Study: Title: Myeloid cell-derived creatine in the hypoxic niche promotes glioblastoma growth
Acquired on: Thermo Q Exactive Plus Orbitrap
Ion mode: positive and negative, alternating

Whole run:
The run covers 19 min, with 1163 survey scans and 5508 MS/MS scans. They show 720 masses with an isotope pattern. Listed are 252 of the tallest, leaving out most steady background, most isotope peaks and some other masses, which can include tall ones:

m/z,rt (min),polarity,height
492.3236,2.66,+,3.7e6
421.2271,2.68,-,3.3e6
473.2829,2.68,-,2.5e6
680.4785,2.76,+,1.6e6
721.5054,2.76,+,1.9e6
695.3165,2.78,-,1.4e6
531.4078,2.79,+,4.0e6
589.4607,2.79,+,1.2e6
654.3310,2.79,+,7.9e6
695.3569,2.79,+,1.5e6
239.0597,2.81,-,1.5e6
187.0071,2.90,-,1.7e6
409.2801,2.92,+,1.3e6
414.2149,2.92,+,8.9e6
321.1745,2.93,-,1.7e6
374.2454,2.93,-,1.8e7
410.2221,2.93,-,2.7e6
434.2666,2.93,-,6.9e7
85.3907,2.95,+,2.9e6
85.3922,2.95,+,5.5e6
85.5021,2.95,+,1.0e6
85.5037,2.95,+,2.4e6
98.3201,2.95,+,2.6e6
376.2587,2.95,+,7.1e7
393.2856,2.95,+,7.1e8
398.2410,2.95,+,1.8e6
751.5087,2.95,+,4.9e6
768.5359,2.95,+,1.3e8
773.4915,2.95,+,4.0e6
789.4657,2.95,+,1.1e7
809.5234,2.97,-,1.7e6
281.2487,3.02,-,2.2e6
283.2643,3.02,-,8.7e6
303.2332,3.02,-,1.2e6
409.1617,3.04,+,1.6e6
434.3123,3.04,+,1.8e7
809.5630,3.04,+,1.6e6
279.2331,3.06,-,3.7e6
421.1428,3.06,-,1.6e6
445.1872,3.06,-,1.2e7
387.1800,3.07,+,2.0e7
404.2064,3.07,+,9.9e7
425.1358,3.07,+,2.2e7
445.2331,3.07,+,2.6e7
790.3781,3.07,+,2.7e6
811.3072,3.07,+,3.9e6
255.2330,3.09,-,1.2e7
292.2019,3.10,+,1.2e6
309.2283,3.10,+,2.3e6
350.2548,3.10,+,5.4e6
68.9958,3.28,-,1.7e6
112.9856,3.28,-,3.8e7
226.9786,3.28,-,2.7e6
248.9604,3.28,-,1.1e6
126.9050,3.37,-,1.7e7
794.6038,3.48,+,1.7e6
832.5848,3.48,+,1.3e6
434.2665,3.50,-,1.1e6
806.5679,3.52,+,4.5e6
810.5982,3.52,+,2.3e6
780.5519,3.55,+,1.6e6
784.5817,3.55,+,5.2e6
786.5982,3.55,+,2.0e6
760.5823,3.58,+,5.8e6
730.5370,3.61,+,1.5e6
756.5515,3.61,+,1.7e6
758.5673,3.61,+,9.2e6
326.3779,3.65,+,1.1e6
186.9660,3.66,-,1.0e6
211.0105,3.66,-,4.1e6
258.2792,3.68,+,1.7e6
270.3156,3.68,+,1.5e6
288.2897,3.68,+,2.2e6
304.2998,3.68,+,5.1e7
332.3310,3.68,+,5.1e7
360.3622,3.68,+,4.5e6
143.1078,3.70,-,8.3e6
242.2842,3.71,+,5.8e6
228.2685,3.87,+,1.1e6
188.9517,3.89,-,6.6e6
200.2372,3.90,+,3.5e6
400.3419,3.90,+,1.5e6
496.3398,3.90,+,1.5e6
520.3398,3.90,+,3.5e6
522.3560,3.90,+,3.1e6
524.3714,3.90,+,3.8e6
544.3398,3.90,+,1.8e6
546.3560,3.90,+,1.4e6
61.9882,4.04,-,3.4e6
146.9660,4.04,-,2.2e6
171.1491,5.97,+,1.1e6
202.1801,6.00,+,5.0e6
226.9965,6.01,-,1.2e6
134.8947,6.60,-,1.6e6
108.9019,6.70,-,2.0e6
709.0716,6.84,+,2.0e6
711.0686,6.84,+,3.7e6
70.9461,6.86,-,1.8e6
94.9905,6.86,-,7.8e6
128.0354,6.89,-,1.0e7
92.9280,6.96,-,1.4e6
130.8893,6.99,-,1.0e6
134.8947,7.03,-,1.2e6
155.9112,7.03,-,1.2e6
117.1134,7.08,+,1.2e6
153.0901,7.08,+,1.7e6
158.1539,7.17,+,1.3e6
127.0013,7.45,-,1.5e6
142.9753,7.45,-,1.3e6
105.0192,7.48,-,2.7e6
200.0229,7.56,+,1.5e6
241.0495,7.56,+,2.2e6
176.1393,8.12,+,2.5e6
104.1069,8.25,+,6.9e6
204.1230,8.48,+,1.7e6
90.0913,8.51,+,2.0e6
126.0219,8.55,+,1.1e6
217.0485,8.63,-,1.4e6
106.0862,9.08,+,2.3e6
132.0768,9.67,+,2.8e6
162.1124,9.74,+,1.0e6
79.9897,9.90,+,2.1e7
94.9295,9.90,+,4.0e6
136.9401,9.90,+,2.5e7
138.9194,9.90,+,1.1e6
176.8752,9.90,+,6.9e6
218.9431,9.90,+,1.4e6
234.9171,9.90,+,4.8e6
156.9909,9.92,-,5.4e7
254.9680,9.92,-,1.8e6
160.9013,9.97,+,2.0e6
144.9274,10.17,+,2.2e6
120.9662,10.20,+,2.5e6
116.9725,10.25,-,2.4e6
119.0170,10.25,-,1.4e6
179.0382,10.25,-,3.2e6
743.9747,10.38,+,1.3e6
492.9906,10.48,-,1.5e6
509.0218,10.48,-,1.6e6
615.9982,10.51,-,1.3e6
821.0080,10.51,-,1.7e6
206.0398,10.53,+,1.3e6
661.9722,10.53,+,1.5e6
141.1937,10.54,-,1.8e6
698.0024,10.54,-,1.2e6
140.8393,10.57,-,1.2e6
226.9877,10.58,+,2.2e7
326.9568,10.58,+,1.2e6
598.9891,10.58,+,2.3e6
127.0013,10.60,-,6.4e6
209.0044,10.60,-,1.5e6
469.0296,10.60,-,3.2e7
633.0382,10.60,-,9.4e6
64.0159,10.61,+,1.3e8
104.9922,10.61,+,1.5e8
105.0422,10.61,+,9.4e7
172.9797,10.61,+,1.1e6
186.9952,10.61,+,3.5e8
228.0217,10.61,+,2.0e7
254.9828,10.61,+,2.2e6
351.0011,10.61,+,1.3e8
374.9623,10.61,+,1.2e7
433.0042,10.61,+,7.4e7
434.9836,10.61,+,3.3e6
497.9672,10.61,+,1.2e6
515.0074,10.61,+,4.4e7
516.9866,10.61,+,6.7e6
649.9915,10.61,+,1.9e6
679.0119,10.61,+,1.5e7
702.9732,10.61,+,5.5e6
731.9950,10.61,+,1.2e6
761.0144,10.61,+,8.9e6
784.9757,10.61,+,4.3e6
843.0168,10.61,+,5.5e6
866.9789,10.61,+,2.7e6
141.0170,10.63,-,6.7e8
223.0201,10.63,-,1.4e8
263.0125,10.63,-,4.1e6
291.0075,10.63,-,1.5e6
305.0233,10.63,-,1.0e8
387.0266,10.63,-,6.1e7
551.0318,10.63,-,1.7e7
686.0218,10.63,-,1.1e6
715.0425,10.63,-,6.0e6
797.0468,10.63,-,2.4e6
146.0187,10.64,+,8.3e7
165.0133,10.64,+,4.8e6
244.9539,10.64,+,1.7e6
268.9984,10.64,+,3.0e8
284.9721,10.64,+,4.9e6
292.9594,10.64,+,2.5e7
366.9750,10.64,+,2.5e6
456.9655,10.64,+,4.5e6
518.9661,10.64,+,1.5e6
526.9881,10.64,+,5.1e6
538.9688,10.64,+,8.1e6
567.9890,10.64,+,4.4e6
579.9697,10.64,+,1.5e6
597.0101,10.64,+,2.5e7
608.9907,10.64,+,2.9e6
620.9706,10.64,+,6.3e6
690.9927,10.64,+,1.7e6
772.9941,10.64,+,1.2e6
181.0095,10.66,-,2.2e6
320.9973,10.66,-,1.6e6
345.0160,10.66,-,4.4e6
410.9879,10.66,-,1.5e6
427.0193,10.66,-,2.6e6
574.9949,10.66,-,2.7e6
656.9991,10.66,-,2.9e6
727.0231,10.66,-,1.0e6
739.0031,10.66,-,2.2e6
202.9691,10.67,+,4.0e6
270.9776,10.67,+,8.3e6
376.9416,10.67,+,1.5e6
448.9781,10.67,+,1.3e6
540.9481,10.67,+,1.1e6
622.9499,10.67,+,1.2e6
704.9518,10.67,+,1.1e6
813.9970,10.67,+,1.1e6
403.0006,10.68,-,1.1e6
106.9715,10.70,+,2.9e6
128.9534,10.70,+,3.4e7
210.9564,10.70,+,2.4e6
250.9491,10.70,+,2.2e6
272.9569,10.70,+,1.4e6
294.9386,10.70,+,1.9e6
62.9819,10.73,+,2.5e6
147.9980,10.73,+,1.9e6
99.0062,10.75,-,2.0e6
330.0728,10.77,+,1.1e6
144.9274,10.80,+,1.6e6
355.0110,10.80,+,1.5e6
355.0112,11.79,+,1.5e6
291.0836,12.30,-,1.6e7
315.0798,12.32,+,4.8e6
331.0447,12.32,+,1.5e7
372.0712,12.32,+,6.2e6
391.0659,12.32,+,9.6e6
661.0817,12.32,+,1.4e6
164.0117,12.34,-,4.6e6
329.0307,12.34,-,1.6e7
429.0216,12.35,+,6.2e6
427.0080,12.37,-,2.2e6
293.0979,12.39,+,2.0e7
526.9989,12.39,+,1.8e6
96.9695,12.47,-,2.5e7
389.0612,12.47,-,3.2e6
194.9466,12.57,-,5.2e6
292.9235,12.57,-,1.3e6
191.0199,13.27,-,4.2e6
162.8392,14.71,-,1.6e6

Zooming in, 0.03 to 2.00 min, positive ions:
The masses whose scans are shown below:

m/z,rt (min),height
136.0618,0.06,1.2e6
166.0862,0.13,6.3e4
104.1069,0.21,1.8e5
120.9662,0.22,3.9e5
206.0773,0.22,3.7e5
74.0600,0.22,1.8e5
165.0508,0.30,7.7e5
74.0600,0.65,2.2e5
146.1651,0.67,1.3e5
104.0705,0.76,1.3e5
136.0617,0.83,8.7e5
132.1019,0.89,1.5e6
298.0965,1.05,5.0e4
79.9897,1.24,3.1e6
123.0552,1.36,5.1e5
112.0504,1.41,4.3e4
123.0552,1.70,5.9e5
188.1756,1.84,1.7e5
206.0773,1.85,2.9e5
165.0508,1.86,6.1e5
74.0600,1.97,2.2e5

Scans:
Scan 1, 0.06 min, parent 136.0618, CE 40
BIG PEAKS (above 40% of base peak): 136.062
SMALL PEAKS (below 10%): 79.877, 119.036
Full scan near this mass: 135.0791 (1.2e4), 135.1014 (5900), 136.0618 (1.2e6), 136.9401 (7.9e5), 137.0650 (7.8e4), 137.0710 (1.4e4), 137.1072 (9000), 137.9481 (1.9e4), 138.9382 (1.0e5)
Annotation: Composition C5H6N5+; not identified further. This scan alone may not settle the call. Estimated probability 0.98.
Fragment ions:
- 119.036 C5H3N4+ (loss of NH3)
- 136.062 precursor

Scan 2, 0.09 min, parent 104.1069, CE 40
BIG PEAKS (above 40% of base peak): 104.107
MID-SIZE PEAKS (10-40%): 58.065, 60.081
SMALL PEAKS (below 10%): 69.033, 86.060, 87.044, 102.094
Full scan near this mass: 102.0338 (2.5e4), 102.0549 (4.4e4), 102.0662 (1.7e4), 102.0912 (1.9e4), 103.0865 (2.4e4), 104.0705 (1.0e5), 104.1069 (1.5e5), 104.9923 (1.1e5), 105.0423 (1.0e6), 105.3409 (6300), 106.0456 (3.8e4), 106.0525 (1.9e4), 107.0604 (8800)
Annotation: Tentatively Choline, C[N+](C)(C)CCO or a related isomer (C5H14NO, [M]+). Estimated probability 0.59.
Structure candidates for C5H14NO [M]+, most likely first:
- 0.44 Choline, C[N+](C)(C)CCO
- 0.56 none of these
Fragment ions:
- 58.065 C3H8N+ (loss of C2H6O)
- 60.081 C3H10N+ (loss of C2H4O)
- 104.107 precursor

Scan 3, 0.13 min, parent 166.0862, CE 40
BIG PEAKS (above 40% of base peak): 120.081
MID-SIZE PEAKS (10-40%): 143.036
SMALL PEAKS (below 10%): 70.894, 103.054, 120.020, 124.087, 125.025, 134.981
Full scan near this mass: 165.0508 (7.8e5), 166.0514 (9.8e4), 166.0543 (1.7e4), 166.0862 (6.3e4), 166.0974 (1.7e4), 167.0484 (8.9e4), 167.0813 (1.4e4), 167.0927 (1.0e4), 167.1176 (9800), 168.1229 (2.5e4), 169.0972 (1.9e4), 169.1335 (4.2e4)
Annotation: Likely Phenylalanine, NC(Cc1ccccc1)C(=O)O or a close isomer (C9H11NO2, [M+H]+). Estimated probability 0.71. The spectrum may be mixed.
Structure candidates for C9H11NO2 [M+H]+, most likely first:
- 0.45 Phenylalanine, NC(Cc1ccccc1)C(=O)O
- 0.55 none of these
Fragment ions:
- 103.054 C8H7+ (loss of CH5NO2)
- 120.081 C8H10N+ (loss of CH2O2)

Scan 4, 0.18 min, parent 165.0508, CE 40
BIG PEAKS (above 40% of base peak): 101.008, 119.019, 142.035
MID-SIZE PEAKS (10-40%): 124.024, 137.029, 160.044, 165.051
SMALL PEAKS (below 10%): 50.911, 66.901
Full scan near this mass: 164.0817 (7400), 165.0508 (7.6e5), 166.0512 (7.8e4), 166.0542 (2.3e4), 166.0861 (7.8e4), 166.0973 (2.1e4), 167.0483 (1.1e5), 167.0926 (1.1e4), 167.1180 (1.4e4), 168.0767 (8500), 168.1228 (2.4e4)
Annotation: Reads as magnesium adduct ion (MgC6H9N2O2+). Estimated probability 0.94.

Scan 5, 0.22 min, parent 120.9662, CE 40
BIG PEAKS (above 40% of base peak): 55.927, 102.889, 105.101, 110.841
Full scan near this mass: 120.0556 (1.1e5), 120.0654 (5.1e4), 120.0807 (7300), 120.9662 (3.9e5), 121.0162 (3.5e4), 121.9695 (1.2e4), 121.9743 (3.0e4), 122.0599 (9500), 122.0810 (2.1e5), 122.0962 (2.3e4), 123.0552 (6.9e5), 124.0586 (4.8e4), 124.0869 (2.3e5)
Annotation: Reads as inorganic or metal-containing ion. Estimated probability 0.65.

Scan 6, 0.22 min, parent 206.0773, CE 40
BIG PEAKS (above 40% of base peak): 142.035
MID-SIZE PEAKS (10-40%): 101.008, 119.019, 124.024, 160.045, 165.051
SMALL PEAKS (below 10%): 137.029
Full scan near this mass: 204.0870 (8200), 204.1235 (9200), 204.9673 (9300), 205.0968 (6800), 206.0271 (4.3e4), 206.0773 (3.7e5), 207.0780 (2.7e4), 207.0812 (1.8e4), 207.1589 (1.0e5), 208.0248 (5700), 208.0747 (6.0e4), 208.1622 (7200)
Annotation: Reads as magnesium adduct ion (MgC8H12N3O2+). Estimated probability 0.76.

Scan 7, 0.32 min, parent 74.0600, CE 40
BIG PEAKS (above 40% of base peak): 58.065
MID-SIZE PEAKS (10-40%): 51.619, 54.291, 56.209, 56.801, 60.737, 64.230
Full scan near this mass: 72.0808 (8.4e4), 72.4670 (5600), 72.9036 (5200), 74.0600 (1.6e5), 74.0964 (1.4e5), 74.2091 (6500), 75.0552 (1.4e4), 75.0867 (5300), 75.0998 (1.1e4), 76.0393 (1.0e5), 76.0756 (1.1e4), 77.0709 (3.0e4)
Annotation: Composition C3H8NO+; not identified further. This scan alone may not settle the call. Some main peaks are unassigned, so the spectrum may be mixed.

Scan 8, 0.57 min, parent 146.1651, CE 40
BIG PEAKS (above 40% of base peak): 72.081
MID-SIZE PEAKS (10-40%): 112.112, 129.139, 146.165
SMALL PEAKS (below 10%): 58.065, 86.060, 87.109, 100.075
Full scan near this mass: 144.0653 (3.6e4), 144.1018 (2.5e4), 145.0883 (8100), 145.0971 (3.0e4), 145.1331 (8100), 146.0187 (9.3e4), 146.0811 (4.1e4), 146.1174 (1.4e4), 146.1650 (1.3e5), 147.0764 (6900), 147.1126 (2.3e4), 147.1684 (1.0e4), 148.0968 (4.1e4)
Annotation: Likely spermidine, NCCCCNCCCN or a close isomer (C7H19N3, [M+H]+). Estimated probability 0.90. The spectrum may be mixed.
Structure candidates for C7H19N3 [M+H]+, most likely first:
- 0.45 spermidine, NCCCCNCCCN
- 0.55 none of these
Fragment ions:
- 58.065 C3H8N+ (loss of C4H12N2)
- 72.081 C4H10N+ (loss of C3H10N2)
- 129.139 C7H17N2+ (loss of NH3)
- 146.165 precursor

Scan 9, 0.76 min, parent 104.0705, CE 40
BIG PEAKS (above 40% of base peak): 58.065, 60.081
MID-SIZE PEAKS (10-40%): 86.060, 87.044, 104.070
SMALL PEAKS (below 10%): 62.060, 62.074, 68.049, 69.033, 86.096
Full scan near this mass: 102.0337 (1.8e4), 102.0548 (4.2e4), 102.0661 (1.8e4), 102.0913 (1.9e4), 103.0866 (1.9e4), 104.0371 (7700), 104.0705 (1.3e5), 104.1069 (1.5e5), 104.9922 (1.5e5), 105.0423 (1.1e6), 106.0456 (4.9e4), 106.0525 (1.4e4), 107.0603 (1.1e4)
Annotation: Ion C4H10NO2+, likely [M+H]+ of C4H9NO2; structure open. Estimated probability 0.87. The spectrum may be mixed.
Fragment ions:
- 58.065 C3H8N+ (loss of CH2O2)
- 60.081 C3H10N+ (loss of CO2)
- 62.060 C2H8NO+ (loss of C2H2O)
- 68.049 C4H6N+ (loss of 2 H2O)
- 69.033 C4H5O+ (loss of H2O + NH3)
- 86.060 C4H8NO+ (loss of H2O)
- 87.044 C4H7O2+ (loss of NH3)
- 104.070 precursor

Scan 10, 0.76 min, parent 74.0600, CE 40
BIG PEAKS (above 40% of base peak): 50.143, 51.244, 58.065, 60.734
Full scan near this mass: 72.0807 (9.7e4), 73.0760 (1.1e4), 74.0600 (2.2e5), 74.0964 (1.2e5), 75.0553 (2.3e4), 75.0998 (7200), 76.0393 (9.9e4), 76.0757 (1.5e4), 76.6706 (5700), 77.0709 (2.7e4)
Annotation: Composition C3H8NO+; not identified further. This scan alone may not settle the call.

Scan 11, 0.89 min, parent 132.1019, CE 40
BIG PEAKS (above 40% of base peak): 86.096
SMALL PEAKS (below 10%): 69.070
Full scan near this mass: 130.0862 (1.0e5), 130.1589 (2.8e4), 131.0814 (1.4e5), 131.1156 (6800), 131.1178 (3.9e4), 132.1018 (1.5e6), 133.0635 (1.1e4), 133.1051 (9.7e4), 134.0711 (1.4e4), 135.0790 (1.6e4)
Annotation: Ion C6H14NO2+, likely [M+H]+ of C6H13NO2; structure open. Estimated probability 0.78.
Structure candidates for C6H13NO2 [M+H]+, most likely first:
- 0.36 Leucine, CC(C)CC(N)C(=O)O
- 0.08 Isoleucine, CCC(C)C(N)C(=O)O
- 0.03 Norleucine, CCCCC(N)C(=O)O
- 0.53 none of these
Fragment ions:
- 69.070 C5H9+ (loss of CH5NO2)
- 86.096 C5H12N+ (loss of CH2O2)

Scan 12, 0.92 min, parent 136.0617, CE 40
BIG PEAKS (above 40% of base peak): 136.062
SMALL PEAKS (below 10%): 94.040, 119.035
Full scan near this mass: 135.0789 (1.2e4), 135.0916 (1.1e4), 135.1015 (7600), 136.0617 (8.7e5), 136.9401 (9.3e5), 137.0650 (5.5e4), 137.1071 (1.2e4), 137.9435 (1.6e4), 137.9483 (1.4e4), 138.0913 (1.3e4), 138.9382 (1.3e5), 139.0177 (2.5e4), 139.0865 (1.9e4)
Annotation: Composition C5H6N5+; not identified further. Estimated probability 1.00.
Fragment ions:
- 94.040 C4H4N3+ (loss of CH2N2)
- 119.035 C5H3N4+ (loss of NH3)
- 136.062 precursor

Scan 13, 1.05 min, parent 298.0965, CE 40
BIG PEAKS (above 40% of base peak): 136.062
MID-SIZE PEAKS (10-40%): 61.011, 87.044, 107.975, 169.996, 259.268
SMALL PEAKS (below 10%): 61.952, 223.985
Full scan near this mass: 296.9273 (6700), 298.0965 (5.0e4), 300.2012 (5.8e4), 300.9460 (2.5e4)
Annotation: Likely 5'-methylthioadenosine, CSCC1OC(n2cnc3c(N)ncnc32)C(O)C1O or a close isomer (C11H15N5O3S, [M+H]+). Estimated probability 0.74.
Structure candidates for C11H15N5O3S [M+H]+, most likely first:
- 0.22 5'-methylthioadenosine, CSCC1OC(n2cnc3c(N)ncnc32)C(O)C1O
- 0.78 none of these
Fragment ions:
- 61.011 C2H5S+
- 87.044 C4H7O2+
- 107.975 CH2NO3S+
- 136.062 C5H6N5+

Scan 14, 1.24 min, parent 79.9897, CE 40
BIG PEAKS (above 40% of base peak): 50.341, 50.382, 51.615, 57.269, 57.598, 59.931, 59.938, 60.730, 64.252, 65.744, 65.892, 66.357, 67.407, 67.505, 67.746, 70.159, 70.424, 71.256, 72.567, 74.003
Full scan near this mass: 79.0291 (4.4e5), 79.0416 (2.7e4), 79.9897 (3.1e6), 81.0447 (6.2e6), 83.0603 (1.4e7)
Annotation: Reads as inorganic or metal-containing ion. Estimated probability 0.65.

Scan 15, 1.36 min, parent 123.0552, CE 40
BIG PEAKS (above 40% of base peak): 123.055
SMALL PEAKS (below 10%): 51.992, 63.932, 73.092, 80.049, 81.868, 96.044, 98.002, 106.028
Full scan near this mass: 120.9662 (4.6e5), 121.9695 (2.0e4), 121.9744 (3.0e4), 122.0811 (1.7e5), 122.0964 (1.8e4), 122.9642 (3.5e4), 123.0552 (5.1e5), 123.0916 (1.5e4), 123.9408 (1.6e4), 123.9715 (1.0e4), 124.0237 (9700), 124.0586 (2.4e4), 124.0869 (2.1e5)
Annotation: [M+H]+ of C6H6N2O, probably Nicotinamide, NC(=O)c1cccnc1. Estimated probability 0.88. Class: Pyridines and derivatives.
Structure candidates for C6H6N2O [M+H]+, most likely first:
- 0.88 Nicotinamide, NC(=O)c1cccnc1
- 0.12 none of these
Fragment ions:
- 80.049 C5H6N+ (loss of HNCO)
- 96.044 C5H6NO+ (loss of HCN)
- 106.028 C6H4NO+ (loss of NH3)
- 123.055 precursor

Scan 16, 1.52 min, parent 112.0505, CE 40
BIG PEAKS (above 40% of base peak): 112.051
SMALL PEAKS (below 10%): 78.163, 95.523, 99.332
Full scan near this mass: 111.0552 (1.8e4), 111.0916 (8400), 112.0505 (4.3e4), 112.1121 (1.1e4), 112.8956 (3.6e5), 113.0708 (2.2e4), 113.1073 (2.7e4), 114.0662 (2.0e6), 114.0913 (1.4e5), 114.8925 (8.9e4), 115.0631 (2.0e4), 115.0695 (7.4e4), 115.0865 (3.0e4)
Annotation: Composition C4H6N3O+; not identified further. This scan alone may not settle the call.

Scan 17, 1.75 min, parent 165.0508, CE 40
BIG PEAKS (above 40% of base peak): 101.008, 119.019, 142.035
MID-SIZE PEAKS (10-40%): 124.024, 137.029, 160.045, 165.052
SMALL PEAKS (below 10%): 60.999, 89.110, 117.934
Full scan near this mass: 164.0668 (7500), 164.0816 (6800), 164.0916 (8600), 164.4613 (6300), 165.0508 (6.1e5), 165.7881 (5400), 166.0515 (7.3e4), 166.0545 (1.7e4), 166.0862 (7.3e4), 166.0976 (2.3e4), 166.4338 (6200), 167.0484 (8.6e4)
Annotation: Reads as magnesium adduct ion (MgC6H9N2O2+). Estimated probability 0.94.

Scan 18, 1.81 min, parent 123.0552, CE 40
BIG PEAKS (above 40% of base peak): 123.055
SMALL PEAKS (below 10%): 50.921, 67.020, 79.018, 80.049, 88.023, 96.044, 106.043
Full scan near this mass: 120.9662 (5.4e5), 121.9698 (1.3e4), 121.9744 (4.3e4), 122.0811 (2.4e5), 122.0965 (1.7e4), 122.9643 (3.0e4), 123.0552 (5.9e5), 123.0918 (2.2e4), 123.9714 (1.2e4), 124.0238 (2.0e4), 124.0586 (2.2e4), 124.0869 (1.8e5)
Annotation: Tentatively Nicotinamide, NC(=O)c1cccnc1 or a related isomer (C6H6N2O, [M+H]+). Estimated probability 0.52. Class: Pyridines and derivatives.
Structure candidates for C6H6N2O [M+H]+, most likely first:
- 0.31 Nicotinamide, NC(=O)c1cccnc1
- 0.08 Isonicotinamide, NC(=O)c1ccncc1
- 0.61 none of these
Fragment ions:
- 79.018 C5H3O+ (loss of CH4N2)
- 80.049 C5H6N+ (loss of HNCO)
- 96.044 C5H6NO+ (loss of HCN)
- 123.055 precursor

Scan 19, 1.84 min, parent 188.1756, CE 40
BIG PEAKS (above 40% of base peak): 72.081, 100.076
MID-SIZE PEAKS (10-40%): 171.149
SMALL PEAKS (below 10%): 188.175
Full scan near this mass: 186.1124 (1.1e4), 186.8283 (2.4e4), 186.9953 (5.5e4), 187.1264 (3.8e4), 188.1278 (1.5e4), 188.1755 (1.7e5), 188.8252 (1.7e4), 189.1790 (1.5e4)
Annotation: Likely N8-Acetylspermidine, CC(=O)NCCCCNCCCN or a close isomer (C9H21N3O, [M+H]+). Estimated probability 0.71.
Fragment ions:
- 72.081 C4H10N+
- 100.076 C5H10NO+ (loss of C4H12N2)
- 171.149 C9H19N2O+ (loss of NH3)
- 188.175 precursor

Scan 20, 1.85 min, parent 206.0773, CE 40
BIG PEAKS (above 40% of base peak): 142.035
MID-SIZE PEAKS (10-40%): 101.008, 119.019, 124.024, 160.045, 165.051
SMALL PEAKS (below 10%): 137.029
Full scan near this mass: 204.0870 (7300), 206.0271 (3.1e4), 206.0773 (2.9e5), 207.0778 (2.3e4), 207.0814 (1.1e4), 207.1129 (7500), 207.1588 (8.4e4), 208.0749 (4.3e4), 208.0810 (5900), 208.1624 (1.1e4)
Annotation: Reads as magnesium adduct ion (MgC8H12N3O2+). Estimated probability 0.76.

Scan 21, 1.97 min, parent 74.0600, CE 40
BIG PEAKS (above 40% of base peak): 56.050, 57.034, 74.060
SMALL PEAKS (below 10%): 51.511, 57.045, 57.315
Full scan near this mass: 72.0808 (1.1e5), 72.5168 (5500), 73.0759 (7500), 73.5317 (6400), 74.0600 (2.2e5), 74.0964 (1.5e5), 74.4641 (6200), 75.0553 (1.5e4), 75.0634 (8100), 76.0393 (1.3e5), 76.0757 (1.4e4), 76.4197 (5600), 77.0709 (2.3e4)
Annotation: Ion C3H8NO+, likely [M+H]+ of C3H7NO; structure open. Estimated probability 0.91.
Structure candidates for C3H7NO [M+H]+, most likely first:
- 0.32 Aminoacetone, CC(=O)CN
- 0.68 none of these
Fragment ions:
- 56.050 C3H6N+ (loss of H2O)
- 57.034 C3H5O+ (loss of NH3)
- 74.060 precursor

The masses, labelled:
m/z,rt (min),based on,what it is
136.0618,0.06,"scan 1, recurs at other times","probably C5H6N5+ (perhaps background, or a peak's tail)"
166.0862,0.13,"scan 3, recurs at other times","likely Phenylalanine or an isomer, C9H11NO2 [M+H]+ (the spectrum may be mixed) (perhaps background, or a peak's tail)"
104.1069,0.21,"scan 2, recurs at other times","tentatively Choline or an isomer, C5H14NO [M]+ (perhaps background, or a peak's tail)"
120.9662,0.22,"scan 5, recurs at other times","probably an inorganic or metal-containing ion (perhaps background, or a peak's tail)"
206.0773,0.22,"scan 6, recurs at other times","probably a magnesium adduct ion (perhaps background, or a peak's tail)"
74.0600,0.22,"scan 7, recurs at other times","probably C3H8NO+ (the spectrum may be mixed) (perhaps background, or a peak's tail)"
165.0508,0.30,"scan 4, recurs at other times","probably a magnesium adduct ion (perhaps background, or a peak's tail)"
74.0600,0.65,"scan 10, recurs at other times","probably C3H8NO+ (perhaps background, or a peak's tail)"
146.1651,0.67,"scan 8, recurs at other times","likely spermidine or an isomer, C7H19N3 [M+H]+ (the spectrum may be mixed) (perhaps background, or a peak's tail)"
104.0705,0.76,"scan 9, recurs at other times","probably C4H9NO2 [M+H]+ (the spectrum may be mixed) (perhaps background, or a peak's tail)"
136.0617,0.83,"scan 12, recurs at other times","C5H6N5+ (perhaps background, or a peak's tail)"
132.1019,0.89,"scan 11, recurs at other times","probably C6H13NO2 [M+H]+ (perhaps background, or a peak's tail)"
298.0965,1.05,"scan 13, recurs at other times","likely 5'-methylthioadenosine or an isomer, C11H15N5O3S [M+H]+ (perhaps background, or a peak's tail)"
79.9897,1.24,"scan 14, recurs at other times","probably an inorganic or metal-containing ion (perhaps background, or a peak's tail)"
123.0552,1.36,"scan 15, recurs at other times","likely Nicotinamide, C6H6N2O [M+H]+ (perhaps background, or a peak's tail)"
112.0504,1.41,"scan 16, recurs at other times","probably C4H6N3O+ (perhaps background, or a peak's tail)"
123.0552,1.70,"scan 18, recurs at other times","tentatively Nicotinamide or an isomer, C6H6N2O [M+H]+ (perhaps background, or a peak's tail)"
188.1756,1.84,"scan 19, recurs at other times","likely N8-Acetylspermidine or an isomer, C9H21N3O [M+H]+ (perhaps background, or a peak's tail)"
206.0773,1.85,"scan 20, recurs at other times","probably a magnesium adduct ion (perhaps background, or a peak's tail)"
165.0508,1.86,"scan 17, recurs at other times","probably a magnesium adduct ion (perhaps background, or a peak's tail)"
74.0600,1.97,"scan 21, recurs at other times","probably C3H7NO [M+H]+ (perhaps background, or a peak's tail)"